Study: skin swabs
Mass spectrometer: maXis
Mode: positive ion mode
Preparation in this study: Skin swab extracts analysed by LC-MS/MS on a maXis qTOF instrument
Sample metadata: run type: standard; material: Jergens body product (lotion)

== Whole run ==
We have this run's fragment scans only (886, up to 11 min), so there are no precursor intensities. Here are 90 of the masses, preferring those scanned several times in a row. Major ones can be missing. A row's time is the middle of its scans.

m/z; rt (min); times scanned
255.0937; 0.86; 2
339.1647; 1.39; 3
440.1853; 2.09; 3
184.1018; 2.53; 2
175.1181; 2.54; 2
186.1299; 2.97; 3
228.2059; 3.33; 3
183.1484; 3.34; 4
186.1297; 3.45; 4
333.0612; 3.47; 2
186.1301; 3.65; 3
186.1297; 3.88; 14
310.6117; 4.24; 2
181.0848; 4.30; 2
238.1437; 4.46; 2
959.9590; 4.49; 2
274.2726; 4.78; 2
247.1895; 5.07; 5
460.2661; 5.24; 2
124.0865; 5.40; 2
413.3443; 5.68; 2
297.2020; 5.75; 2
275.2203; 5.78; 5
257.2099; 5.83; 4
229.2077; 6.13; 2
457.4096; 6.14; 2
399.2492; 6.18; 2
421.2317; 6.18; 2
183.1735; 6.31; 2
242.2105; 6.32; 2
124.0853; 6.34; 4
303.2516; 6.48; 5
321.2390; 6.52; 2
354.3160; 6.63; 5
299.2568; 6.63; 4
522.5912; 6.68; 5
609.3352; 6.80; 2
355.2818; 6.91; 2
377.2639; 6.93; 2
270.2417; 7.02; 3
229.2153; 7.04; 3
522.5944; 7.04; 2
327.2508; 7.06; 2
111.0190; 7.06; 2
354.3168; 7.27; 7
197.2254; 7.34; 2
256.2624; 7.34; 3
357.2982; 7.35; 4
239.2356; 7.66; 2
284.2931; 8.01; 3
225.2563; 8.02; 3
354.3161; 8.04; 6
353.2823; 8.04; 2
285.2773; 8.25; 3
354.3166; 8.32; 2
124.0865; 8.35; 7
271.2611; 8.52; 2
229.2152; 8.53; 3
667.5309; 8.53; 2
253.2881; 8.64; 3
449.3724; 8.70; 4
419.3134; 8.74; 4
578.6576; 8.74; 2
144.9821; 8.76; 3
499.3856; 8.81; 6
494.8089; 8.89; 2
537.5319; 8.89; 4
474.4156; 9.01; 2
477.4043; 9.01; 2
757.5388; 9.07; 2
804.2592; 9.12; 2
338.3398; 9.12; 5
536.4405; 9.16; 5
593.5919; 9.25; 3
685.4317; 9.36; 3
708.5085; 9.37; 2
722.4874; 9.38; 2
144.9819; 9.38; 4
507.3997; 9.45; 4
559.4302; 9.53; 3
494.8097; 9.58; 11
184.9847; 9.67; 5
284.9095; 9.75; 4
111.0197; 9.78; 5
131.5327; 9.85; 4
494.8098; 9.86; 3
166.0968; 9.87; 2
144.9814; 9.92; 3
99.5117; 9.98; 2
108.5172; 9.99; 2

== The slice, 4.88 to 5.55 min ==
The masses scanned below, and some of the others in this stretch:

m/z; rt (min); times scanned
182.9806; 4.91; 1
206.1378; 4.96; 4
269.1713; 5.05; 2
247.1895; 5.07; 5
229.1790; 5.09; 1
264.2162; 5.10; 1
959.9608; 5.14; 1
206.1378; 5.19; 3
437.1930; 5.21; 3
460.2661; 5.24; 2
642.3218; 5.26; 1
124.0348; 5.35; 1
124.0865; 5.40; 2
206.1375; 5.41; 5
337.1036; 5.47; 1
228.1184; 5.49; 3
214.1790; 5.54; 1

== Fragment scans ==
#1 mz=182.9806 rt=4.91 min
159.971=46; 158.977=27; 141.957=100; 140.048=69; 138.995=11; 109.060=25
Likely inorganic or metal-containing ion. This scan alone may not settle the call. Confidence 0.73.

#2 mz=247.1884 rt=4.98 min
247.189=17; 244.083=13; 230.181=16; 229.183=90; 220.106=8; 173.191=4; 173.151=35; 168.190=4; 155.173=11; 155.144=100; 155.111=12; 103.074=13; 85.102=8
Ion formula C13H27O4+; adduct and structure open. This scan alone may not settle the call. Some main peaks are unassigned, so the spectrum may be mixed.

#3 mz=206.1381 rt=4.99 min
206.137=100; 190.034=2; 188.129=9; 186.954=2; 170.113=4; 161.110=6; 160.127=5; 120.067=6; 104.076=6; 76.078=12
Ion formula C9H20NO4+; adduct and structure open.

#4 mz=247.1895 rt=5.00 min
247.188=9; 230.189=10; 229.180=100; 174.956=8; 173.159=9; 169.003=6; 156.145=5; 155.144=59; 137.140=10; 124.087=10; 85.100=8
Tentatively the lipid MG 10:0 (C13H26O4, [M+H]+). Confidence 0.68.
Peak formulas, by exact mass: 85.100 C6H13+; 155.144 C10H19O+; 229.180 C13H25O3+; 247.188 precursor

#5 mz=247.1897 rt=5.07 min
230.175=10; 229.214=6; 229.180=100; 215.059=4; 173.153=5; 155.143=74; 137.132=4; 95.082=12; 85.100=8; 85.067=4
Tentatively the lipid MG 10:0 (C13H26O4, [M+H]+). Confidence 0.63.
Peak formulas, by exact mass: 85.067 C5H9O+; 85.100 C6H13+; 137.132 C10H17+; 155.143 C10H19O+; 173.153 C10H21O2+; 229.180 C13H25O3+

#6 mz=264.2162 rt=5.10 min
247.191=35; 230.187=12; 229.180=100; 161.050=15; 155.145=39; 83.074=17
Comes out with scan 4, and the two masses fit one molecule, C13H26O4, as [M+H]+ there and [M+NH4]+ here. Tentatively the lipid MG 10:0 (C13H26O4, [M+NH4]+). Confidence 0.61.
Peak formulas, by exact mass: 229.180 C13H25O3+; 247.191 C13H27O4+

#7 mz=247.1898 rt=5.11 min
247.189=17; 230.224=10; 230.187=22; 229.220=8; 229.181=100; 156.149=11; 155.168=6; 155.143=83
Ion formula C13H27O4+; adduct and structure open. Confidence 1.00.
Peak formulas, by exact mass: 155.143 C10H19O+; 229.181 C13H25O3+; 247.189 precursor

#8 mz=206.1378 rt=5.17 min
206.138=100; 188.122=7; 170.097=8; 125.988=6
Ion formula C9H20NO4+; adduct and structure open. This scan alone may not settle the call.

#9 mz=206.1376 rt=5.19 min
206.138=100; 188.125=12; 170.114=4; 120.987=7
Ion formula probably C9H20NO4+.

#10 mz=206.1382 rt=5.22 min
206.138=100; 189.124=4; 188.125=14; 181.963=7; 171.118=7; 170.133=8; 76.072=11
Ion formula probably C9H20NO4+.

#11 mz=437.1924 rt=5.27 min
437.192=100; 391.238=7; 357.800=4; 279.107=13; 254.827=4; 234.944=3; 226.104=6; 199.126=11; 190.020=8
Ion formula probably C24H30NaO6+. This ion alone may not settle the call.

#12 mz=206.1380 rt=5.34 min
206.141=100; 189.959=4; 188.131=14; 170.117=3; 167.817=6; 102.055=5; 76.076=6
Ion formula C9H20NO4+; adduct and structure open. This scan alone may not settle the call.

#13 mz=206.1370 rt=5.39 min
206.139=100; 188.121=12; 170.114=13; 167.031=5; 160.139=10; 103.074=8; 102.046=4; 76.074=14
Ion formula C9H20NO4+; adduct and structure open. This scan alone may not settle the call.

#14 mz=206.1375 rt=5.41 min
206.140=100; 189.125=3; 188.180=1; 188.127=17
Likely formula C9H19NO4 ([M+H]+, ion C9H20NO4+). Confidence 0.78.
Candidates for C9H19NO4 [M+H]+, with the chance of each: 30% Dexpanthenol, CC(C)(CO)C(O)C(=O)NCCCO; 3% CCCC(O)C1NC(CO)C(O)C1O; 3% 2-propylazepane-3,4,5,6-tetrol, CCCC1NCC(O)C(O)C(O)C1O; 64% other
Peak formulas, by exact mass: 188.127 C9H18NO3+; 206.140 precursor

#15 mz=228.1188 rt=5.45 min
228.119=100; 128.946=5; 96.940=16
Ion formula C9H19NNaO4+; adduct and structure open. This ion alone may not settle the call.

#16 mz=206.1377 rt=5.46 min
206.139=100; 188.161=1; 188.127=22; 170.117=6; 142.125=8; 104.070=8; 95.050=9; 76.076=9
Tentatively Dexpanthenol, CC(C)(CO)C(O)C(=O)NCCCO (C9H19NO4, [M+H]+). Confidence 0.55.
Candidates for C9H19NO4 [M+H]+, with the chance of each: 55% Dexpanthenol, CC(C)(CO)C(O)C(=O)NCCCO; 4% CC(O)CNC(=O)C(O)C(C)(C)CO (in silico); 41% other
Peak formulas, by exact mass: 76.076 C3H10NO+; 95.050 C6H7O+; 104.070 C4H10NO2+; 170.117 C9H16NO2+; 188.127 C9H18NO3+; 206.139 precursor

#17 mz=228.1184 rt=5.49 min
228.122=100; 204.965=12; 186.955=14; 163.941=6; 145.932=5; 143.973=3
Ion formula probably C9H19NNaO4+. This ion alone may not settle the call.

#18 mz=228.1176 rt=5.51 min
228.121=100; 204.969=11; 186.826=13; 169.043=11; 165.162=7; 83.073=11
Ion formula C9H19NNaO4+; adduct and structure open. This ion alone may not settle the call.

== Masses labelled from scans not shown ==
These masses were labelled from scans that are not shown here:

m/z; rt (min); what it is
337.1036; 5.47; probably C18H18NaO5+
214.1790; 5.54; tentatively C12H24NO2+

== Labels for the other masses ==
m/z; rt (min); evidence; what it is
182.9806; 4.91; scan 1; probably an inorganic or metal-containing ion
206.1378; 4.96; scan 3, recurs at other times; probably C9H20NO4+ (perhaps background, or a peak's tail)
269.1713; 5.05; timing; probably [M+Na]+ of the molecule that gives 247.1895 (tentatively MG 10:0)
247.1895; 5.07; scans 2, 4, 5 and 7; tentatively MG 10:0, C13H26O4 [M+H]+
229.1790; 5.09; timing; probably [M+H-H2O]+ of the molecule that gives 247.1895 (tentatively MG 10:0)
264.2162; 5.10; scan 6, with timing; probably [M+NH4]+ of the molecule that gives 247.1895 (tentatively MG 10:0)
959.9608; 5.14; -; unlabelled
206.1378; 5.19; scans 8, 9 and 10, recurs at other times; probably C9H20NO4+ (perhaps background, or a peak's tail)
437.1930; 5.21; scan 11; tentatively C24H30NaO6+
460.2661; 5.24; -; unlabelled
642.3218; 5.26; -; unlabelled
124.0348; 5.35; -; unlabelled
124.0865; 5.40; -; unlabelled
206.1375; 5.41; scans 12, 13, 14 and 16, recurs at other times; tentatively Dexpanthenol, C9H19NO4 [M+H]+ (perhaps background, or a peak's tail)
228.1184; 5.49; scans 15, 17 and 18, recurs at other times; probably C9H19NNaO4+ (perhaps background, or a peak's tail)

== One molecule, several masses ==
- At 5.07 min, 4 masses probably come from one molecule, tentatively MG 10:0 (C13H26O4): 247.1895 [M+H]+, 269.1713 [M+Na]+, 264.2162 [M+NH4]+ and 229.1790 [M+H-H2O]+.